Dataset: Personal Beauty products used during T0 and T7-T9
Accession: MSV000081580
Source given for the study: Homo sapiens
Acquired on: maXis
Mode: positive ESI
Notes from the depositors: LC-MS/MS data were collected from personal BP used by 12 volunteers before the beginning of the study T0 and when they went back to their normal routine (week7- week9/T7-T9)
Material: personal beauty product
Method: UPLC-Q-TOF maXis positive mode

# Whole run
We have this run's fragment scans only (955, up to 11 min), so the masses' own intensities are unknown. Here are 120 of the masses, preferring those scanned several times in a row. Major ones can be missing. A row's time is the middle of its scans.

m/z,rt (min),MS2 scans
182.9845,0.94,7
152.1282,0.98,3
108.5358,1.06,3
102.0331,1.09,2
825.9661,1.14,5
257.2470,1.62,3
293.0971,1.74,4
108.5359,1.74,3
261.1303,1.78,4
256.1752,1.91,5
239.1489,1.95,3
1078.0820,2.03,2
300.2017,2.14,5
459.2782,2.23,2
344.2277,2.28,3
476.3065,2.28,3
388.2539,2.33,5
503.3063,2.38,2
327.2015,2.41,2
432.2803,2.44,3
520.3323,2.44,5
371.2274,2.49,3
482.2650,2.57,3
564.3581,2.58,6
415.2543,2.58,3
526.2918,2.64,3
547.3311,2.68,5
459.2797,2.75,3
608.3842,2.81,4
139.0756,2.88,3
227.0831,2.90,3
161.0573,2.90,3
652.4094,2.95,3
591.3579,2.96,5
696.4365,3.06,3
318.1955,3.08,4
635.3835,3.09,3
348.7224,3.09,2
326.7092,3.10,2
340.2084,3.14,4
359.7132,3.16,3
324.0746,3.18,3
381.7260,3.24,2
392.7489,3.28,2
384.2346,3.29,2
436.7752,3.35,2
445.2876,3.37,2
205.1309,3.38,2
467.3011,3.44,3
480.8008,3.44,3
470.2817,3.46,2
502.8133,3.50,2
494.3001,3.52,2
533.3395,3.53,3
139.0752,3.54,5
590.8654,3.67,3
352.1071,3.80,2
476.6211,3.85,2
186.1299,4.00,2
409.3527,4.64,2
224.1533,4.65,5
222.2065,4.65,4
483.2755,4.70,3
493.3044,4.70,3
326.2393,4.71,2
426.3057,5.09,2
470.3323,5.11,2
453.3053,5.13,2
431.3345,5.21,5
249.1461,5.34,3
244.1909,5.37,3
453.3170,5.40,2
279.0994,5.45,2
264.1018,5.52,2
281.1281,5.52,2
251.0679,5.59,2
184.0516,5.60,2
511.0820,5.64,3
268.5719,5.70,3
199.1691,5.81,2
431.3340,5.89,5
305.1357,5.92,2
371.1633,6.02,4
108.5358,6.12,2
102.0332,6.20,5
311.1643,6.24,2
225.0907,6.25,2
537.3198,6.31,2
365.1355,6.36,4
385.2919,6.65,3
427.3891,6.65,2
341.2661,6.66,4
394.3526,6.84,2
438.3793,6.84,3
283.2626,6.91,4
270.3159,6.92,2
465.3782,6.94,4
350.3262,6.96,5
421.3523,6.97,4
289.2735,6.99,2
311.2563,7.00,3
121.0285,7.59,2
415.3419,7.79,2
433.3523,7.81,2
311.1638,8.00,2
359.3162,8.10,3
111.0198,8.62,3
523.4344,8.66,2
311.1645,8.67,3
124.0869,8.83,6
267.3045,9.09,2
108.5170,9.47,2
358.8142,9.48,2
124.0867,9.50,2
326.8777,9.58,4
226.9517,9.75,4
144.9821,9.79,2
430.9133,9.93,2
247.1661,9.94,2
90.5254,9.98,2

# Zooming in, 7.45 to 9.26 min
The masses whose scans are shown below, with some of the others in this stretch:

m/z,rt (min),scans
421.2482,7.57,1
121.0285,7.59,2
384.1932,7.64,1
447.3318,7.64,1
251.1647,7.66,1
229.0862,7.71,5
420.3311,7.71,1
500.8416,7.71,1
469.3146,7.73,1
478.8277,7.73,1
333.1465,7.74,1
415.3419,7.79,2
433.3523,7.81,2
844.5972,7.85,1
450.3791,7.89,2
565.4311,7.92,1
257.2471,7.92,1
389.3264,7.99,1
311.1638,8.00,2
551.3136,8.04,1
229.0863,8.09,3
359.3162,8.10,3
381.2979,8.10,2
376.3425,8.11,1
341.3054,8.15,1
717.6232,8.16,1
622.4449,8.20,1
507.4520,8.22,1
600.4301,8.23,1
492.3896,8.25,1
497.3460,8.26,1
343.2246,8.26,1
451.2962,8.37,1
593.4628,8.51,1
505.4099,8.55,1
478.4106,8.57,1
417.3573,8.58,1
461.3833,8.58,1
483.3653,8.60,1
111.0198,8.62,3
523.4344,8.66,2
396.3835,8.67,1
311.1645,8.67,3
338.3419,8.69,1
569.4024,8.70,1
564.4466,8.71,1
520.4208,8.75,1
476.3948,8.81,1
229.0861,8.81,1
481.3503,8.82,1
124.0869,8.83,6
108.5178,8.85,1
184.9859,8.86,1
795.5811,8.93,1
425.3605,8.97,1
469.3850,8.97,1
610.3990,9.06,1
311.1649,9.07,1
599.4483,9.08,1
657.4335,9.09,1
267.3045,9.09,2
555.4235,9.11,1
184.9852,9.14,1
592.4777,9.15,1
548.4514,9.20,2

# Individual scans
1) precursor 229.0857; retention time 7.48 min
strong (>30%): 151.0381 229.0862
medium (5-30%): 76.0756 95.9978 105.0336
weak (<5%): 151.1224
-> Ion C14H13O3+, likely [M+H]+ of C14H12O3; structure open. Class: Benzene and substituted derivatives.
Annotated peaks:
- 105.0336 C7H5O+
- 151.0381 C8H7O3+ (C6H6 lost)
- 229.0862 C14H13O3+ precursor
Ranked candidates for C14H12O3 [M+H]+:
- oxybenzone, COc1ccc(C(=O)c2ccccc2)c(O)c1 32%
- (2-hydroxy-5-methoxyphenyl)-phenylmethanone, COc1ccc(O)c(C(=O)c2ccccc2)c1 9%
- (2,6-dihydroxy-4-methylphenyl)-phenylmethanone, Cc1cc(O)c(C(=O)c2ccccc2)c(O)c1 5%
- other 54%

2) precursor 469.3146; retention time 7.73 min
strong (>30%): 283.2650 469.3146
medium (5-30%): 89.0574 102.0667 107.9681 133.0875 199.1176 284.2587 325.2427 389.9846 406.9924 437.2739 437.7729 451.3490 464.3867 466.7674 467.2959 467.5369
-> Ion formula probably C24H46NaO7+. Another ion of the same compound would help confirm this. Some main peaks are unassigned, so the spectrum may be mixed.

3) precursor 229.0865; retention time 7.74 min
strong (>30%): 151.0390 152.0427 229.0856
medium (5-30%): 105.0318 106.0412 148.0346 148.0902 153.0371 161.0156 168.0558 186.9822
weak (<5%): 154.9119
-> [M+H]+ of C14H12O3; best candidate, uncertain: oxybenzone, COc1ccc(C(=O)c2ccccc2)c(O)c1.

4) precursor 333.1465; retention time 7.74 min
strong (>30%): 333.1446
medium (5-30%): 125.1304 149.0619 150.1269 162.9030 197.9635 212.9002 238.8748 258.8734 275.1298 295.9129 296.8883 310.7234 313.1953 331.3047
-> Ion formula probably C20H22NaO3+. Another ion of the same compound would help confirm this. Some main peaks are unassigned, so the spectrum may be mixed.

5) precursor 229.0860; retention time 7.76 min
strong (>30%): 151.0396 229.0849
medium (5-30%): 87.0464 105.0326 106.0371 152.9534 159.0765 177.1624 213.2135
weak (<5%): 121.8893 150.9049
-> [M+H]+ of C14H12O3; best candidate, uncertain: oxybenzone, COc1ccc(C(=O)c2ccccc2)c(O)c1.
Annotated peaks:
- 105.0326 C7H5O+
- 151.0396 C8H7O3+ (C6H6 lost)
- 229.0849 C14H13O3+ precursor
Ranked candidates for C14H12O3 [M+H]+:
- oxybenzone, COc1ccc(C(=O)c2ccccc2)c(O)c1 56%
- (2-hydroxy-5-methoxyphenyl)-phenylmethanone, COc1ccc(O)c(C(=O)c2ccccc2)c1 6%
- (4-hydroxy-3-methoxyphenyl)-phenylmethanone, COc1cc(C(=O)c2ccccc2)ccc1O 4%
- other 34%

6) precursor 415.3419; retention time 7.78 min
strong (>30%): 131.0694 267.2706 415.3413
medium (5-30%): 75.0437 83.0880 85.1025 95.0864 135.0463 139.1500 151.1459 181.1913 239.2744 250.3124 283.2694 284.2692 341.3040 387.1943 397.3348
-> Ion formula probably C24H47O5+.

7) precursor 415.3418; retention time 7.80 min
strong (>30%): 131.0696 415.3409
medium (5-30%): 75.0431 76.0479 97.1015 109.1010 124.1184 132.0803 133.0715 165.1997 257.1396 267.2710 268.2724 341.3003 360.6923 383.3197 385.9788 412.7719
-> Ion formula probably C24H47O5+. Another ion of the same compound would help confirm this.

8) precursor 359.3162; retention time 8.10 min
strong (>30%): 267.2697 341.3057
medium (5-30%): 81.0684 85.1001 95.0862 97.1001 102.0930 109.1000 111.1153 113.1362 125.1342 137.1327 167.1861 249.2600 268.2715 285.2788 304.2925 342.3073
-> Composition C21H43O4+; not identified further. Class: Glycerolipids.
Annotated peaks:
- 81.0684 C6H9+
- 85.1001 C6H13+
- 95.0862 C7H11+
- 97.1001 C7H13+
- 109.1000 C8H13+
- 111.1153 C8H15+
- 137.1327 C10H17+
- 267.2697 C18H35O+ (C3H8O3 lost)
- 285.2788 C18H37O2+ (C3H6O2 lost)
- 341.3057 C21H41O3+ (H2O lost)

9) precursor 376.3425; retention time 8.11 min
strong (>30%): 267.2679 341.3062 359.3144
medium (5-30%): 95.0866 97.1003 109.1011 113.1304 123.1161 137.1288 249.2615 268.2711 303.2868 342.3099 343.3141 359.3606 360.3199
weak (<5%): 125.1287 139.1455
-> Likely the lipid MG 18:0 (C21H42O4, [M+NH4]+).
Annotated peaks:
- 95.0866 C7H11+
- 97.1003 C7H13+
- 109.1011 C8H13+
- 123.1161 C9H15+
- 267.2679 C18H35O+
- 303.2868 C18H39O3+ (C3H7NO lost)
- 341.3062 C21H41O3+ (H2O + NH3 lost)
- 359.3144 C21H43O4+ (NH3 lost)

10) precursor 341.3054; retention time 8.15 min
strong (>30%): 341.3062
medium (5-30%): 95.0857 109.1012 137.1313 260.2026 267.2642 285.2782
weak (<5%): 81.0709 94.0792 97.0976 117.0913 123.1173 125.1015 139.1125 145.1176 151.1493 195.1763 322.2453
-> Composition C21H41O3+; not identified further.
Annotated peaks:
- 81.0709 C6H9+
- 95.0857 C7H11+
- 109.1012 C8H13+
- 117.0913 C6H13O2+
- 123.1173 C9H15+
- 137.1313 C10H17+
- 139.1125 C9H15O+
- 151.1493 C11H19+
- 285.2782 C18H37O2+ (C3H4O lost)
- 341.3062 C21H41O3+ precursor

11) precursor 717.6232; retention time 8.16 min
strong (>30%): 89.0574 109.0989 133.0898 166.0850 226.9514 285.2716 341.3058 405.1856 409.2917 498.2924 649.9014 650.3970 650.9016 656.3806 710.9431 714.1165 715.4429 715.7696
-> Appears at about the same time as scan 9, and the two masses fit one molecule, C21H42O4, as [M+NH4]+ there and [2M+H]+ here. The ion is then C42H85O8+.

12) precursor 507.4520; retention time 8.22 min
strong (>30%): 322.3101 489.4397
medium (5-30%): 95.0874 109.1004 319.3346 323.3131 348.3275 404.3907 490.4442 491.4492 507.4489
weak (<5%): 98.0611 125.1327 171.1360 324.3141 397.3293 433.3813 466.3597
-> Ion formula probably C31H59N2O3+.
Annotated peaks:
- 98.0611 C5H8NO+
- 109.1004 C8H13+
- 319.3346 C23H43+
- 322.3101 C21H40NO+
- 348.3275 C23H42NO+
- 404.3907 C27H50NO+
- 489.4397 C31H57N2O2+ (H2O lost)
- 507.4489 C31H59N2O3+ precursor

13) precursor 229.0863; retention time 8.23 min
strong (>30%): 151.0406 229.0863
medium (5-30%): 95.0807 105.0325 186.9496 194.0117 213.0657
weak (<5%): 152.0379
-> Ion C14H13O3+, likely [M+H]+ of C14H12O3; structure open.

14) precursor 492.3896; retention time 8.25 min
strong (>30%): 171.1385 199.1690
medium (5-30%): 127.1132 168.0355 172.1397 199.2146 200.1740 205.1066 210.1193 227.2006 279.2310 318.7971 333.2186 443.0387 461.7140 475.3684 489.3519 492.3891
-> Ion formula probably C26H54NO7+.
Annotated peaks:
- 171.1385 C10H19O2+
- 199.1690 C12H23O2+
- 205.1066 C9H17O5+
- 227.2006 C14H27O2+
- 492.3891 C26H54NO7+ precursor

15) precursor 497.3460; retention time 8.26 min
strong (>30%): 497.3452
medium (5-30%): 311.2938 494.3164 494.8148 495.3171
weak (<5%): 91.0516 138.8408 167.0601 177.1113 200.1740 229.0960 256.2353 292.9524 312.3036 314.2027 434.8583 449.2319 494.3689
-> Ion formula probably C26H50NaO7+. Another ion of the same compound would help confirm this.

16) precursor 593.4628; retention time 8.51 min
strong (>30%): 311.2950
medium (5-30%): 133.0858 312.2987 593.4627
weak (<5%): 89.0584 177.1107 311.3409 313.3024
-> Tentatively CCCCCCCCCCCCCCCCCC(=O)OCCOCCOCCOCCOCCOCCOCCO or a related isomer (C32H64O9, [M+H]+).
Annotated peaks:
- 311.2950 C20H39O2+
- 593.4627 C32H65O9+ precursor

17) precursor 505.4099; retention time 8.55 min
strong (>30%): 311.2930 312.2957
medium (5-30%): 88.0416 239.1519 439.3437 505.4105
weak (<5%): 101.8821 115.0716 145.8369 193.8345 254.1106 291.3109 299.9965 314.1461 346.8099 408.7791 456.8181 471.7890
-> Ion formula probably C28H57O7+.
Annotated peaks:
- 311.2930 C20H39O2+
- 439.3437 C26H47O5+
- 505.4105 C28H57O7+ precursor
Ranked candidates for C28H56O7 [M+H]+:
- CCCCCCCCCCCCCCCCCC(=O)OCCOCCOCCOCCOCCO 19%
- other 81%

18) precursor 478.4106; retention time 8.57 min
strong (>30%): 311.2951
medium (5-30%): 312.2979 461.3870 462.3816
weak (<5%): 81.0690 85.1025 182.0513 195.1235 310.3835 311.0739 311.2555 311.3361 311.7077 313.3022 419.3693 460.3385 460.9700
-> Composition C26H56NO6+; not identified further. Some main peaks are unassigned, so the spectrum may be mixed.

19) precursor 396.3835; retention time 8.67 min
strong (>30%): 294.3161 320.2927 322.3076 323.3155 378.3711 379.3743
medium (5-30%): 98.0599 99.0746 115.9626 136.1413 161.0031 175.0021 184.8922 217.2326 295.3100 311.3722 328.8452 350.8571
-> Ion formula probably C25H50NO2+. Some main peaks are unassigned, so the spectrum may be mixed.

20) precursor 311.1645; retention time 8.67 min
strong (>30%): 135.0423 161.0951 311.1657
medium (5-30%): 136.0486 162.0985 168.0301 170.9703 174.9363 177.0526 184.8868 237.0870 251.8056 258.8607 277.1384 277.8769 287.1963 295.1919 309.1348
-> [M+H]+ of C20H22O3; best candidate, uncertain: Avobenzone, COc1ccc(C(=O)CC(=O)c2ccc(C(C)(C)C)cc2)cc1. Some main peaks are unassigned, so the spectrum may be mixed.

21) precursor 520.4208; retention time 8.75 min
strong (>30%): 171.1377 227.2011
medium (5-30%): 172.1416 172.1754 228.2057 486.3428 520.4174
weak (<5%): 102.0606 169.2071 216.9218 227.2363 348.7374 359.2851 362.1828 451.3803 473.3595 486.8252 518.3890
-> Ion formula probably C28H58NO7+.
Annotated peaks:
- 171.1377 C10H19O2+
- 227.2011 C14H27O2+
- 227.2363 C15H31O+
- 520.4174 C28H58NO7+ precursor

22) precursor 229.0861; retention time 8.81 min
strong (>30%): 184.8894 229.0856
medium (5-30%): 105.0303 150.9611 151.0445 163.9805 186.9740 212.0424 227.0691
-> Ion formula probably C14H13O3+. This scan alone may not settle the call. Some main peaks are unassigned, so the spectrum may be mixed.

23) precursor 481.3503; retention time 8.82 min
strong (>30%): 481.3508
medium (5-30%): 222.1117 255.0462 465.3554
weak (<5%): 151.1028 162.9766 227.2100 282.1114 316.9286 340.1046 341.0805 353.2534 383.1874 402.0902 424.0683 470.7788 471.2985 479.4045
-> Ion formula probably C26H50NaO6+. Another ion of the same compound would help confirm this.

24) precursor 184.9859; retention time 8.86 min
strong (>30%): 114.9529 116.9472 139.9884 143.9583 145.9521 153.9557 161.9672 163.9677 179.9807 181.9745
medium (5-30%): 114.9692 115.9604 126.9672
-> Reads as inorganic or metal-containing ion. This scan alone may not settle the call.

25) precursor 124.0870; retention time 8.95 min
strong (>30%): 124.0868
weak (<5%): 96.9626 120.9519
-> Composition C6H10N3+; not identified further. This scan alone may not settle the call.

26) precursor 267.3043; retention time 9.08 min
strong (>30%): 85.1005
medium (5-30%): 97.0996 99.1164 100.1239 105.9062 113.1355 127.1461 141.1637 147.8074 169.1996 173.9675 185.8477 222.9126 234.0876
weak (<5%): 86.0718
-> Ion formula probably C19H39+.
Annotated peaks:
- 85.1005 C6H13+
- 99.1164 C7H15+
- 141.1637 C10H21+

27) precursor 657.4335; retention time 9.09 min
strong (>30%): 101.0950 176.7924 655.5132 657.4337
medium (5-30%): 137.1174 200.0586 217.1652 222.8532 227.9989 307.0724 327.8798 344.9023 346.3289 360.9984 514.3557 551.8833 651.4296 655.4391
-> Ion formula probably C34H66KO9+. Another ion of the same compound would help confirm this. Some main peaks are unassigned, so the spectrum may be mixed.

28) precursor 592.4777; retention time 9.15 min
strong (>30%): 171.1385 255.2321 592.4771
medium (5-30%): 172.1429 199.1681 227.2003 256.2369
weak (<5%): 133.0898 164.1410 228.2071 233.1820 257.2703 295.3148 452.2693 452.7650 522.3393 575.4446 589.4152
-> Ion C32H66NO8+, likely [M+NH4]+ of C32H62O8; structure open.
Annotated peaks:
- 171.1385 C10H19O2+
- 199.1681 C12H23O2+
- 227.2003 C14H27O2+
- 255.2321 C16H31O2+
- 592.4771 C32H66NO8+ precursor
Ranked candidates for C32H62O8 [M+NH4]+:
- CCCCCCCCCCCCCC(=O)OCCOCCOCCOCCOCCOC(=O)CCCCCCC (in silico) 20%
- CCCCCCCCCCCC(=O)OCCOCCOCCOCCOCCOC(=O)CCCCCCCCC 4%
- other 76%

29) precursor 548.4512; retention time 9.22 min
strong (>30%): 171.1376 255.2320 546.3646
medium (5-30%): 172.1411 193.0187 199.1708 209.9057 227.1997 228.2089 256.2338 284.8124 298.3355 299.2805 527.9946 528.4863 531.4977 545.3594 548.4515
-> Composition C30H62NO7+; not identified further. This scan alone may not settle the call.

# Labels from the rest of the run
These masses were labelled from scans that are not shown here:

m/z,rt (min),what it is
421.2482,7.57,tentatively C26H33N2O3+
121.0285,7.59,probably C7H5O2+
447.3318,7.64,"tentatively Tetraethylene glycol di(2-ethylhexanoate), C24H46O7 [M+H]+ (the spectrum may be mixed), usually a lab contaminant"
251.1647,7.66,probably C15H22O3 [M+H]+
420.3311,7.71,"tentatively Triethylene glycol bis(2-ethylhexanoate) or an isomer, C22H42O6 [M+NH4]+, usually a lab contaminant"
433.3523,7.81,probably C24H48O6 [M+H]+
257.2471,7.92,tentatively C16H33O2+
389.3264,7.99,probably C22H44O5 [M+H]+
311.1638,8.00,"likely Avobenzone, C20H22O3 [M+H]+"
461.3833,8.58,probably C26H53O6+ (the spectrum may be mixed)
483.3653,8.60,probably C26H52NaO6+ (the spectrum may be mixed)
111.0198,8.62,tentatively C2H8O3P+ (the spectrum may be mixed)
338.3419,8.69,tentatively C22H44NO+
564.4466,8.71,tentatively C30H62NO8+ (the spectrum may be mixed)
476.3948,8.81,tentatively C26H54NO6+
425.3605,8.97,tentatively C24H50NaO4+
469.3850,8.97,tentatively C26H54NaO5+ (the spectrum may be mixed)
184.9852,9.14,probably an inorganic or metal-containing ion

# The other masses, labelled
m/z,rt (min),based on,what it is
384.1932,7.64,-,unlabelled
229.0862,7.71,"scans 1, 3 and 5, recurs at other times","tentatively oxybenzone, C14H12O3 [M+H]+ (perhaps background, or a peak's tail)"
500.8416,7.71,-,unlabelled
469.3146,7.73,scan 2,tentatively C24H46NaO7+ (the spectrum may be mixed)
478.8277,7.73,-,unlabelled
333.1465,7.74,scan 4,tentatively C20H22NaO3+ (the spectrum may be mixed)
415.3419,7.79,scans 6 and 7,tentatively C24H47O5+
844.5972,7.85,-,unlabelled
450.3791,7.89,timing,probably [M+NH4]+ of the molecule that gives 433.3523 (C24H48O6)
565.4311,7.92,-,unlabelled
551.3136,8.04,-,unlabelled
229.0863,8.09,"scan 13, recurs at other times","probably C14H12O3 [M+H]+ (perhaps background, or a peak's tail)"
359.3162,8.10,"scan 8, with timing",probably [M+H]+ of the molecule that gives 376.3425 (likely MG 18:0)
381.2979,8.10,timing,probably [M+Na]+ of the molecule that gives 376.3425 (likely MG 18:0)
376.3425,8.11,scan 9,"likely MG 18:0, C21H42O4 [M+NH4]+"
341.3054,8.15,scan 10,C21H41O3+
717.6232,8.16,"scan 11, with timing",probably [2M+H]+ of the molecule that gives 376.3425 (likely MG 18:0)
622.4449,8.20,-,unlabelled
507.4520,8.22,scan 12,tentatively C31H59N2O3+
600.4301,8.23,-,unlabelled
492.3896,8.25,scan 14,tentatively C26H54NO7+
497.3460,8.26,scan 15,tentatively C26H50NaO7+
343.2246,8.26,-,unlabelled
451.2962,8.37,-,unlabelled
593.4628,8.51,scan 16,"tentatively CCCCCCCCCCCCCCCCCC(=O)OCCOCCOCCOCCOCCOCCOCCO or an isomer, C32H64O9 [M+H]+, usually a lab contaminant"
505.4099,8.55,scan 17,tentatively C28H57O7+
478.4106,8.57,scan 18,probably C26H56NO6+ (the spectrum may be mixed)
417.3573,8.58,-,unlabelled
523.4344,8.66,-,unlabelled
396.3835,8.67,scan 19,tentatively C25H50NO2+ (the spectrum may be mixed)
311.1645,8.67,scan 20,"tentatively Avobenzone, C20H22O3 [M+H]+ (the spectrum may be mixed)"
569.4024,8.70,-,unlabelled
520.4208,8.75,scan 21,tentatively C28H58NO7+
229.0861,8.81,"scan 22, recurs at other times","tentatively C14H13O3+ (the spectrum may be mixed) (perhaps background, or a peak's tail)"
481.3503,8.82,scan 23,tentatively C26H50NaO6+
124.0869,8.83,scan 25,probably C6H10N3+
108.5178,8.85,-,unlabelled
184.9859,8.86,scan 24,probably an inorganic or metal-containing ion
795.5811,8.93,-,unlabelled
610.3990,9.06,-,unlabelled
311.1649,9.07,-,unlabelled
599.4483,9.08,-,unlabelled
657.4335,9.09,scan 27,tentatively C34H66KO9+ (the spectrum may be mixed)
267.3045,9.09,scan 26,tentatively C19H39+
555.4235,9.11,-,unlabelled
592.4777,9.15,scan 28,probably C32H62O8 [M+NH4]+
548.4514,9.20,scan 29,probably C30H62NO7+

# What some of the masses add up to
- At 7.81 min, 2 masses probably come from one molecule, C24H48O6: 433.3523 [M+H]+ and 450.3791 [M+NH4]+.
- At 8.11 min, 4 masses probably come from one molecule, likely MG 18:0 (C21H42O4): 376.3425 [M+NH4]+, 359.3162 [M+H]+, 381.2979 [M+Na]+ and 717.6232 [2M+H]+.